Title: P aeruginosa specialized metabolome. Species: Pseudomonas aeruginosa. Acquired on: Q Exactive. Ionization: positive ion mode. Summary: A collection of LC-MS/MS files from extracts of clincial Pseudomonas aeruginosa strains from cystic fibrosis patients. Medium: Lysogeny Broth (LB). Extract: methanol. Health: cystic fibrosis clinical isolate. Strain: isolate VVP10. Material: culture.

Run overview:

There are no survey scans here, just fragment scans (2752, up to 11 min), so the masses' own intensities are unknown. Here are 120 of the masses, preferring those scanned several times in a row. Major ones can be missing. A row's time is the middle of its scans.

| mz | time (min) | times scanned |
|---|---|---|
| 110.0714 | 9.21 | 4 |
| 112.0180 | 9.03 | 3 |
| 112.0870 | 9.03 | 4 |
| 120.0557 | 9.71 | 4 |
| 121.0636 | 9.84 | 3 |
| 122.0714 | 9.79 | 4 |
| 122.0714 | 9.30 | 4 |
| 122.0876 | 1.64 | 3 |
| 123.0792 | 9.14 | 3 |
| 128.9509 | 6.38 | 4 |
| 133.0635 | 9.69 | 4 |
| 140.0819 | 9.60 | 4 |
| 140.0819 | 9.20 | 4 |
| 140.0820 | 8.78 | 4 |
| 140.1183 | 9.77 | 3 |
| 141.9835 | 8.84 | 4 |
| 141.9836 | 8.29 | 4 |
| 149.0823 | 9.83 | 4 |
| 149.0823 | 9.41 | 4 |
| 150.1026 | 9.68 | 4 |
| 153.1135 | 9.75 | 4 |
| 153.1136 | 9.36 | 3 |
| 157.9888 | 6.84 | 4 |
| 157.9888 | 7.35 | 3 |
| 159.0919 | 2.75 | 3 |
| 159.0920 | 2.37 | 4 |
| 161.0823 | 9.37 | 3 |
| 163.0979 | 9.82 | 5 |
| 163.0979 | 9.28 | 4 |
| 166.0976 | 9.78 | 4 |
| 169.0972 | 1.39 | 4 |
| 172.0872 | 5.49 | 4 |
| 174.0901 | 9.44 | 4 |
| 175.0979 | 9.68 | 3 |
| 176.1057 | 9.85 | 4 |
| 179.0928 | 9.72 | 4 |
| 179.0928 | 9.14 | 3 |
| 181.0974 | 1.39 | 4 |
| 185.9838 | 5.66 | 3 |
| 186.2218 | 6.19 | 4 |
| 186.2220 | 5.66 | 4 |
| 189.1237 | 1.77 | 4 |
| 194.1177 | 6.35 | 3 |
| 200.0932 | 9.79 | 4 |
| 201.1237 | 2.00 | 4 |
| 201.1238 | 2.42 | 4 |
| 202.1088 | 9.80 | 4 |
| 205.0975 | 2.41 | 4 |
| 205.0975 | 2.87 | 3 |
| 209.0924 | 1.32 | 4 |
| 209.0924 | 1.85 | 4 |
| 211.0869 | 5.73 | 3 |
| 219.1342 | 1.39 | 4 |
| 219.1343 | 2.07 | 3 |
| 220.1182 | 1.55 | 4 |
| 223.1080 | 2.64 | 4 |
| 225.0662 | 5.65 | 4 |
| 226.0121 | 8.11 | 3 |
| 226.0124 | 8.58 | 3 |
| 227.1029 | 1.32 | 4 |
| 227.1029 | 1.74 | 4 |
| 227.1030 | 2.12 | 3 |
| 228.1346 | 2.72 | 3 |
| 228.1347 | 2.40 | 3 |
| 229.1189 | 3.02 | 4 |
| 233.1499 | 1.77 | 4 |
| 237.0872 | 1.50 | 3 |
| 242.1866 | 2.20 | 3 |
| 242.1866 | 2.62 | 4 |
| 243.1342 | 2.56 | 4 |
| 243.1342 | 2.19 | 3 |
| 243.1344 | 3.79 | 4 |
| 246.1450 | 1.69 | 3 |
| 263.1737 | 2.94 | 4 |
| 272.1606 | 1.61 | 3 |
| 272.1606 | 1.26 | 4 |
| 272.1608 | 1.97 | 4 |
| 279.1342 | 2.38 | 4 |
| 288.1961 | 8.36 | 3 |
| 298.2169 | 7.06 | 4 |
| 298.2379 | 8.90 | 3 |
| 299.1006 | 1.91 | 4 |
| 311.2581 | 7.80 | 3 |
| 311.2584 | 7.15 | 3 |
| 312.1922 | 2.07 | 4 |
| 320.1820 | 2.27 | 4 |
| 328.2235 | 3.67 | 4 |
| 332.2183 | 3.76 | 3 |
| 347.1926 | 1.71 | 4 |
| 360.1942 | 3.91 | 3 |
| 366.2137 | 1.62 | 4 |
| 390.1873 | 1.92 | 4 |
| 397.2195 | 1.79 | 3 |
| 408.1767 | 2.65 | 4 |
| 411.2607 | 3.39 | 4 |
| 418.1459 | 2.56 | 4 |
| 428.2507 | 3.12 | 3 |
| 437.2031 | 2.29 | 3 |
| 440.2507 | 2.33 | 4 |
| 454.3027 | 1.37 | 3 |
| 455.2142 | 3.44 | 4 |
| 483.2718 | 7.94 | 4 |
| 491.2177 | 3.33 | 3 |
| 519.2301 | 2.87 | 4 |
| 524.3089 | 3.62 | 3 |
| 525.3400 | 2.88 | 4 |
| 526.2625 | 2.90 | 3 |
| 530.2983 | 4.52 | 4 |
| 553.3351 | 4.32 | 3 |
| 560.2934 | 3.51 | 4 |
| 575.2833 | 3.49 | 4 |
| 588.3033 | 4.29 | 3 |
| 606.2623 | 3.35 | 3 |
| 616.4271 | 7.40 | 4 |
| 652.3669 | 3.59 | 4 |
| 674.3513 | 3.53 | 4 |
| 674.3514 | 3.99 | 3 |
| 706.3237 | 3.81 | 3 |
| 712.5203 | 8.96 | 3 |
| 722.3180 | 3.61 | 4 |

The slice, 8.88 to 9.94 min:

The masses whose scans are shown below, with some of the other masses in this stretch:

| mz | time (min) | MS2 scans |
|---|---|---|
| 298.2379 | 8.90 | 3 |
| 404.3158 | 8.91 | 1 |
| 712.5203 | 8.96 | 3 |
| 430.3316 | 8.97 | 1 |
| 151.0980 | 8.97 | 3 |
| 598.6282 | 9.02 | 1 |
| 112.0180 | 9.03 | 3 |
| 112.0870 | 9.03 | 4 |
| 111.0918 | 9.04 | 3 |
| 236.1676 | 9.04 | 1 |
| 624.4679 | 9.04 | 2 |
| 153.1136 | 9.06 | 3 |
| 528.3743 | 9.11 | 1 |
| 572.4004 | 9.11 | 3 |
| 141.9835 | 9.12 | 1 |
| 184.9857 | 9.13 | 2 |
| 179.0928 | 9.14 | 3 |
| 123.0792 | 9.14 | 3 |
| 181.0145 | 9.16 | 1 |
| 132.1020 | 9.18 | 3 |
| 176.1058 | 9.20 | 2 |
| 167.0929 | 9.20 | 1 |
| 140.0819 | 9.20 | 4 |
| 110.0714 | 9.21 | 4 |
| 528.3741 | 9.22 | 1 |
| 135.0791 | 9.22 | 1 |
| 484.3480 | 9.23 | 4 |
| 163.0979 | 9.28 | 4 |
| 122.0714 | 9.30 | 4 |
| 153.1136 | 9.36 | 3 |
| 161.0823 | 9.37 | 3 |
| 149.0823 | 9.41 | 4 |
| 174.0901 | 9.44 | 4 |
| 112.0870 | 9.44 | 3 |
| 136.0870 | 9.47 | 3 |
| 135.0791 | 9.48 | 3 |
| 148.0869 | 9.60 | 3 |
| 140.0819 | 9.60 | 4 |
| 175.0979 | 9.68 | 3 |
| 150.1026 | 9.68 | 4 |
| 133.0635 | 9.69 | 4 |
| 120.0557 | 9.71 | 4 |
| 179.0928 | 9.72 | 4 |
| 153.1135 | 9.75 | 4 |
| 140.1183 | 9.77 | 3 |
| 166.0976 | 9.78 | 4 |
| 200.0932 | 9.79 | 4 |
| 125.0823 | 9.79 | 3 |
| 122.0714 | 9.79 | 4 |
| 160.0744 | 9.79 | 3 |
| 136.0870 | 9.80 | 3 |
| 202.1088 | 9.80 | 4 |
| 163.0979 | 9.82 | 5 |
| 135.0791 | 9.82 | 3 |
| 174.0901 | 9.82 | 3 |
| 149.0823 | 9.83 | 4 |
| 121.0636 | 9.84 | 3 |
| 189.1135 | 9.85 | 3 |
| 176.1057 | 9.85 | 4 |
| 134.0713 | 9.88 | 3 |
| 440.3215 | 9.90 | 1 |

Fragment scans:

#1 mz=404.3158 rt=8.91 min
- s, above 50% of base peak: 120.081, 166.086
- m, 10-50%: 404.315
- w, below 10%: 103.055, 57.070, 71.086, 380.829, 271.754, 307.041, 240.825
[M+H]+, C25H41NO3, CCCCCCCCCCCCCCCC(=O)NC(Cc1ccccc1)C(=O)O, Phe-C16:0 [level 2] The isomer FA 16:0 amide of phenylalanine fits about as well.
Peak assignments: 404.315: C25H42NO3+ precursor; 166.086: C9H12NO2+; 120.081: C8H10N+; 103.055: C8H7+; 71.086: C5H11+; 57.070: C4H9+

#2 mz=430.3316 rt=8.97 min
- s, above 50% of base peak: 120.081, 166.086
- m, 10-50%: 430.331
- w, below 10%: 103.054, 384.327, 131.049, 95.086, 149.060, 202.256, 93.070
C27H44NO3+; most likely C27H43NO3 as [M+H]+. No structure assigned. Confidence 0.98. Class: Carboxylic acids and derivatives.
Peak assignments: 430.331: C27H44NO3+ precursor; 166.086: C9H12NO2+; 120.081: C8H10N+

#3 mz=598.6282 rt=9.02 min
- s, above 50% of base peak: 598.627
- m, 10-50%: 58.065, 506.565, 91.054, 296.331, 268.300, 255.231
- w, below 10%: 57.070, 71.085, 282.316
C42H80N+; most likely C42H80N as [M]+. No structure assigned. Confidence 0.94. Class: Benzene and substituted derivatives.
Peak assignments: 598.627: C42H80N+ precursor; 506.565: C35H72N+ (C7H8 lost); 296.331: C20H42N+; 282.316: C19H40N+; 268.300: C18H38N+; 91.054: C7H7+; 71.085: C5H11+; 58.065: C3H8N+; 57.070: C4H9+
Structure candidates for C42H80N [M]+, most likely first: CCCCCCCCCCCCCCCCCC[N+](C)(CCCCCCCCCCCCCCCC)Cc1ccccc1 (in silico): 0.19; benzyl-di(heptadecyl)-methylazanium, CCCCCCCCCCCCCCCCC[N+](C)(CCCCCCCCCCCCCCCCC)Cc1ccccc1: 0.07; other: 0.74

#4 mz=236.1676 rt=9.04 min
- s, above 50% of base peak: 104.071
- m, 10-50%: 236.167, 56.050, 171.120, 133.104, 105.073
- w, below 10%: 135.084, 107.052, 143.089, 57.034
Candidate ion formulas, none certain: C11H26NO2S+ 0.59. Top candidate: [M+H]+ of C11H25NO2S. If C11H26NO2S+: fragments: 171.120 C10H19S+, 135.084 C6H15OS+, 133.104 C7H17S+, 107.052 C4H11OS+, 104.071 C4H10NO2+, 56.050 C3H6N+.

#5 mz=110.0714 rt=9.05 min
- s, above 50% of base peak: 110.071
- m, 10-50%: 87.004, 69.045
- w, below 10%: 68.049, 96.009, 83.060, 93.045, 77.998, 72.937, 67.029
Composition C5H8N3+; not identified further.

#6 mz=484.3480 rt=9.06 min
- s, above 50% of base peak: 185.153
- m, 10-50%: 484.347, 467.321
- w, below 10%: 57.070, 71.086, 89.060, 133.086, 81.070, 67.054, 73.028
[M+NH4]+ of C23H46O9, probably CCCCCCCCC(=O)OCCOCCOCCOCCOCCOCCOCCO. Confidence 0.72. Class: Fatty Acyls.
Peak assignments: 484.347: C23H50NO9+ precursor; 467.321: C23H47O9+ (NH3 lost); 185.153: C11H21O2+ (*CCOC(=O)CCCCCCCC); 89.060: C4H9O2+ (*CCOCCO); 71.086: C5H11+ (*CCCCC); 57.070: C4H9+ (*CCCC)
Structure candidates for C23H46O9 [M+NH4]+, most likely first: CCCCCCCCC(=O)OCCOCCOCCOCCOCCOCCOCCO: 0.72; other: 0.28

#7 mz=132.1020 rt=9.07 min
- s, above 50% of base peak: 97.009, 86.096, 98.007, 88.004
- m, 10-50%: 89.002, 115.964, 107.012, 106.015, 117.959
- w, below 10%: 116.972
Composition C6H14NO2+; not identified further. Much of the strong signal is not assigned to this ion.

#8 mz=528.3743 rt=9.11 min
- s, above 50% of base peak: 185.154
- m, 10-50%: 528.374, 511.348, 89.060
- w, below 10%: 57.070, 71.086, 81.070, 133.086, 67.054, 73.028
[M+NH4]+ of C25H50O10; best candidate, uncertain: CCCCCCCCC(=O)OCCOCCOCCOCCOCCOCCOCCOCCO. Confidence 0.66. Class: Fatty Acyls.
Peak assignments: 528.374: C25H54NO10+ precursor; 511.348: C25H51O10+ (NH3 lost); 185.154: C11H21O2+; 89.060: C4H9O2+; 81.070: C6H9+; 71.086: C5H11+; 57.070: C4H9+
Structure candidates for C25H50O10 [M+NH4]+, most likely first: CCCCCCCCC(=O)OCCOCCOCCOCCOCCOCCOCCOCCO: 0.66; other: 0.34

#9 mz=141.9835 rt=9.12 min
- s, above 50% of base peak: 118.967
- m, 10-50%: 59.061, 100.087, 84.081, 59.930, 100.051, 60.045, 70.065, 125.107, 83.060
Reads as chromium adduct ion (CrC2H6N2O2+). This scan alone may not settle the call. Confidence 0.69.

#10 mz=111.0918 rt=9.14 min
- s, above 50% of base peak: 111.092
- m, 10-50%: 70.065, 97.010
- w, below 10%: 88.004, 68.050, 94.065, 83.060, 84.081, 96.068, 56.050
Composition C6H11N2+; not identified further. Confidence 1.00.
Peak assignments: 111.092: C6H11N2+ precursor; 94.065: C6H8N+ (NH3 lost); 84.081: C5H10N+ (HCN lost); 83.060: C4H7N2+ (C2H4 lost); 70.065: C4H8N+ (C2H3N lost); 68.050: C4H6N+ (C2H5N lost); 56.050: C3H6N+ (C3H5N lost)

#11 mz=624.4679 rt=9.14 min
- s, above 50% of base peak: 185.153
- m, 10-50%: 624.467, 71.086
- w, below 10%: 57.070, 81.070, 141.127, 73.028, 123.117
[M+NH4]+ of C32H62O10; best candidate, uncertain: CCCCCCCCC(=O)OCCOCCOCCOCCOCCOCCOCCOC(=O)CCCCCCCC. Confidence 0.51. Class: Fatty Acyls.
Peak assignments: 624.467: C32H66NO10+ precursor; 185.153: C11H21O2+; 81.070: C6H9+; 71.086: C5H11+; 57.070: C4H9+
Structure candidates for C32H62O10 [M+NH4]+, most likely first: CCCCCCCCC(=O)OCCOCCOCCOCCOCCOCCOCCOC(=O)CCCCCCCC: 0.51; other: 0.49

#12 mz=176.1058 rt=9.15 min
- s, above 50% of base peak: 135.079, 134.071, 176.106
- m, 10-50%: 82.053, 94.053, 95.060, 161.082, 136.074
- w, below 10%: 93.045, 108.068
Low-mass fragments fit 161.082 C8H9N4+, 134.071 C7H8N3+.

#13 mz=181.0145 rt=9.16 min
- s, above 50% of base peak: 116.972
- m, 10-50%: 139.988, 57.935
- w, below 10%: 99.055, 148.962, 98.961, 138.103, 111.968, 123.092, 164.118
Reads as inorganic or metal-containing ion. Confidence 0.80.

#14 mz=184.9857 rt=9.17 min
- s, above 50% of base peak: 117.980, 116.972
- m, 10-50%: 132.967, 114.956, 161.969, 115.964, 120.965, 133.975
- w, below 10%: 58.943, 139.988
Reads as inorganic or metal-containing ion. Confidence 0.80.

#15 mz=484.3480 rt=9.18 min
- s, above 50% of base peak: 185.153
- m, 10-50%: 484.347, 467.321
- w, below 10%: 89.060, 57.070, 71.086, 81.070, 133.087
[M+NH4]+ of C23H46O9, probably CCCCCCCCC(=O)OCCOCCOCCOCCOCCOCCOCCO. Confidence 0.72. Class: Fatty Acyls.
Peak assignments: 484.347: C23H50NO9+ precursor; 467.321: C23H47O9+ (NH3 lost); 185.153: C11H21O2+ (*CCOC(=O)CCCCCCCC); 89.060: C4H9O2+ (*CCOCCO); 71.086: C5H11+ (*CCCCC); 57.070: C4H9+ (*CCCC)
Structure candidates for C23H46O9 [M+NH4]+, most likely first: CCCCCCCCC(=O)OCCOCCOCCOCCOCCOCCOCCO: 0.72; other: 0.28

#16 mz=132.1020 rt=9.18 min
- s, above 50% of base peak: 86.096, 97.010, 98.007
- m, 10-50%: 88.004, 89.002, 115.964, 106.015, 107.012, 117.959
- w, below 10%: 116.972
Tentatively Leucine, CC(C)CC(N)C(=O)O or a related isomer (C6H13NO2, [M+H]+). Much of the strong signal is not assigned to this ion.

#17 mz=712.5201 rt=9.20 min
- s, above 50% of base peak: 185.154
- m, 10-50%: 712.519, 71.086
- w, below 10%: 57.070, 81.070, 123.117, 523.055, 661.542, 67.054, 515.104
[M+NH4]+ of C36H70O12; best candidate, uncertain: CCCCCCCCC(=O)OCCOCCOCCOCCOCCOCCOCCOCCOCCOC(=O)CCCCCCCC. Confidence 0.67. Class: Glycerolipids.
Peak assignments: 712.519: C36H74NO12+ precursor; 185.154: C11H21O2+; 81.070: C6H9+; 71.086: C5H11+; 57.070: C4H9+
Structure candidates for C36H70O12 [M+NH4]+, most likely first: CCCCCCCCC(=O)OCCOCCOCCOCCOCCOCCOCCOCCOCCOC(=O)CCCCCCCC: 0.67; other: 0.33

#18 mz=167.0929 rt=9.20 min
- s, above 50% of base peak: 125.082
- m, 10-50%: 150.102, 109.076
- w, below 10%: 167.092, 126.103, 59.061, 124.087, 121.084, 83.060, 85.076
C7H11N4O+; most likely C7H10N4O as [M+H]+. No structure assigned. Confidence 0.92. Class: Organonitrogen compounds.
Peak assignments: 167.092: C7H11N4O+ precursor; 125.082: C5H9N4+ (C2H2O lost); 124.087: C6H10N3+ (HNCO lost); 109.076: C6H9N2+ (CH2N2O lost); 85.076: C4H9N2+ (C3H2N2O lost); 83.060: C4H7N2+ (C3H4N2O lost); 59.061: C2H7N2+ (C5H4N2O lost)
Structure candidates for C7H10N4O [M+H]+, most likely first: CC(=O)Nc1nc(C)nc(C)n1 (in silico): 0.06; CC(=O)Nc1nnc(C)c(C)n1 (in silico): 0.05; N-[6-(methylamino)pyrimidin-4-yl]acetamide, CNc1cc(NC(C)=O)ncn1: 0.04; other: 0.85

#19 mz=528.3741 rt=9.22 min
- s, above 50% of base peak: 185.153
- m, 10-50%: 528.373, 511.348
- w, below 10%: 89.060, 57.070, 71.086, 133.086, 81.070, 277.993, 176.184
[M+NH4]+ of C25H50O10; best candidate, uncertain: CCCCCCCCC(=O)OCCOCCOCCOCCOCCOCCOCCOCCO. Confidence 0.66. Class: Fatty Acyls.
Peak assignments: 528.373: C25H54NO10+ precursor; 511.348: C25H51O10+ (NH3 lost); 185.153: C11H21O2+; 89.060: C4H9O2+; 71.086: C5H11+; 57.070: C4H9+
Structure candidates for C25H50O10 [M+NH4]+, most likely first: CCCCCCCCC(=O)OCCOCCOCCOCCOCCOCCOCCOCCO: 0.66; other: 0.34

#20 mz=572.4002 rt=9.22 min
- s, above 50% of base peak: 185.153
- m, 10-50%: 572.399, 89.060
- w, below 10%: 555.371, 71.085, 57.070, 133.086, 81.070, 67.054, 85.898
[M+NH4]+ of C27H54O11, probably CCCCCCCCC(=O)OCCOCCOCCOCCOCCOCCOCCOCCOCCO. Confidence 0.71. Class: Fatty Acyls.
Peak assignments: 572.399: C27H58NO11+ precursor; 185.153: C11H21O2+ (*CCOC(=O)CCCCCCCC); 133.086: C6H13O3+ (*CCOCCOCCO); 89.060: C4H9O2+ (*CCOCCO); 71.085: C5H11+ (*CCCCC); 57.070: C4H9+ (*CCCC)
Structure candidates for C27H54O11 [M+NH4]+, most likely first: CCCCCCCCC(=O)OCCOCCOCCOCCOCCOCCOCCOCCOCCO: 0.71; other: 0.29

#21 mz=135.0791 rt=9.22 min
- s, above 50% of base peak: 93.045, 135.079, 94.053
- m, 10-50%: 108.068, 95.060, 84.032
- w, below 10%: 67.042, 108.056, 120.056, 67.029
Losses from the precursor: HCN to 108.068. Low-mass fragments fit 120.056 C6H6N3+, 108.056 C5H6N3+, 95.060 C5H7N2+, 93.045 C5H5N2+, 67.029 C3H3N2+.

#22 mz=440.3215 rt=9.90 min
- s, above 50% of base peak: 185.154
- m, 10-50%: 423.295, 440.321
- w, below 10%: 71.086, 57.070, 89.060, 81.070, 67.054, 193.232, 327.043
[M+NH4]+ of C21H42O8; best candidate, uncertain: CCCCCCCCC(=O)OCCOCCOCCOCCOCCOCCO. Confidence 0.65. Class: Fatty Acyls.
Peak assignments: 440.321: C21H46NO8+ precursor; 423.295: C21H43O8+ (NH3 lost); 185.154: C11H21O2+; 89.060: C4H9O2+; 71.086: C5H11+; 57.070: C4H9+
Structure candidates for C21H42O8 [M+NH4]+, most likely first: CCCCCCCCC(=O)OCCOCCOCCOCCOCCOCCO: 0.65; CC(CC(=O)OCCOCCOCCOCCOCCOCCO)CC(C)(C)C: 0.05; other: 0.30

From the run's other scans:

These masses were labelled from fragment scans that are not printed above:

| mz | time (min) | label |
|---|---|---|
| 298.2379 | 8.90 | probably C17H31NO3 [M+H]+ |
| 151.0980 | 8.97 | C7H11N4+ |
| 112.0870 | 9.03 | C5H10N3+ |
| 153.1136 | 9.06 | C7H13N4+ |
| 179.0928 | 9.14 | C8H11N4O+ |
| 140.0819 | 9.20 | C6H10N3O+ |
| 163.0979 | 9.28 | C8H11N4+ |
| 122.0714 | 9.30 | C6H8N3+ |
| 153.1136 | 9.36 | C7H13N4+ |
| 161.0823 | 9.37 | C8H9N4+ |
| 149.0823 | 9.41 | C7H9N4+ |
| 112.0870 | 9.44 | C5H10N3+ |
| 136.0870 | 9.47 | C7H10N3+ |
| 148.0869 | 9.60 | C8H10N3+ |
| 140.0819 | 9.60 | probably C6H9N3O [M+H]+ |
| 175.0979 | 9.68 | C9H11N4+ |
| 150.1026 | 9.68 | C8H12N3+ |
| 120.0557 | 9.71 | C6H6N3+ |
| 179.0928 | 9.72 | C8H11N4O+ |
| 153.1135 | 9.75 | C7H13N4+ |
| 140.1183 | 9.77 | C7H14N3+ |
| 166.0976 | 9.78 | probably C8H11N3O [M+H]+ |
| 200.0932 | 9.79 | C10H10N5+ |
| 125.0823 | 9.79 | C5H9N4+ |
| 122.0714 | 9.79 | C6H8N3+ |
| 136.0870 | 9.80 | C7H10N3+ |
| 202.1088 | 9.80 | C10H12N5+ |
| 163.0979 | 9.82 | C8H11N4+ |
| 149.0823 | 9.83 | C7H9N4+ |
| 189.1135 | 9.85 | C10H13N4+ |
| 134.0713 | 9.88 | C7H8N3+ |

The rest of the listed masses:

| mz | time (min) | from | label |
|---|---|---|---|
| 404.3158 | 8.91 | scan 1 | putatively Phe-C16:0 or an isomer, C25H41NO3 [M+H]+ |
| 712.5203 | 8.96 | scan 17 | tentatively CCCCCCCCC(=O)OCCOCCOCCOCCOCCOCCOCCOCCOCCOC(=O)CCCCCCCC, C36H70O12 [M+NH4]+, usually a lab contaminant |
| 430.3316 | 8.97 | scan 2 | probably C27H43NO3 [M+H]+ |
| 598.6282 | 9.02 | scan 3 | probably C42H80N [M]+ |
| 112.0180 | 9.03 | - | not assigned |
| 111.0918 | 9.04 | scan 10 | C6H11N2+ |
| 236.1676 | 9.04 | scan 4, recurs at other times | not assigned (perhaps background, or a peak's tail) |
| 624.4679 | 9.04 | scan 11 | tentatively CCCCCCCCC(=O)OCCOCCOCCOCCOCCOCCOCCOC(=O)CCCCCCCC, C32H62O10 [M+NH4]+, usually a lab contaminant |
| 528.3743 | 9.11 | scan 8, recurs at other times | tentatively CCCCCCCCC(=O)OCCOCCOCCOCCOCCOCCOCCOCCO, C25H50O10 [M+NH4]+, usually a lab contaminant (perhaps background, or a peak's tail) |
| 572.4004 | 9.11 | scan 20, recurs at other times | likely CCCCCCCCC(=O)OCCOCCOCCOCCOCCOCCOCCOCCOCCO, C27H54O11 [M+NH4]+, usually a lab contaminant (perhaps background, or a peak's tail) |
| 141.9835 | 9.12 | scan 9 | probably a chromium adduct ion |
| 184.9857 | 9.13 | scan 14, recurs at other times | probably an inorganic or metal-containing ion (perhaps background, or a peak's tail) |
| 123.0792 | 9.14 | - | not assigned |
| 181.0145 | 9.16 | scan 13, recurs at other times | probably an inorganic or metal-containing ion (perhaps background, or a peak's tail) |
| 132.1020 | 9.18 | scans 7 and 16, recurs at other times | tentatively Leucine or an isomer, C6H13NO2 [M+H]+ (the spectrum may be mixed) (perhaps background, or a peak's tail) |
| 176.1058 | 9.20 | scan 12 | not assigned |
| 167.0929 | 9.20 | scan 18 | probably C7H10N4O [M+H]+ |
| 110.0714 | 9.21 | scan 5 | probably C5H8N3+ |
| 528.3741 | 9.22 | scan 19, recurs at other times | tentatively CCCCCCCCC(=O)OCCOCCOCCOCCOCCOCCOCCOCCO, C25H50O10 [M+NH4]+, usually a lab contaminant (perhaps background, or a peak's tail) |
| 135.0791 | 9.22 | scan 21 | not assigned |
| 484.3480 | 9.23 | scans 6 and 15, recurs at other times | likely CCCCCCCCC(=O)OCCOCCOCCOCCOCCOCCOCCO, C23H46O9 [M+NH4]+, usually a lab contaminant (perhaps background, or a peak's tail) |
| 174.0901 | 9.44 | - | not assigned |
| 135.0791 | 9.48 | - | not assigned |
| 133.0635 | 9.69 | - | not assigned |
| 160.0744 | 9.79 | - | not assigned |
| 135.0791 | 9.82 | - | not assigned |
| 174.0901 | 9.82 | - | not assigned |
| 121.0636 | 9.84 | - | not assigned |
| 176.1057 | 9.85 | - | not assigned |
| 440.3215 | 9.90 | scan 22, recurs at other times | tentatively CCCCCCCCC(=O)OCCOCCOCCOCCOCCOCCO, C21H42O8 [M+NH4]+, usually a lab contaminant (perhaps background, or a peak's tail) |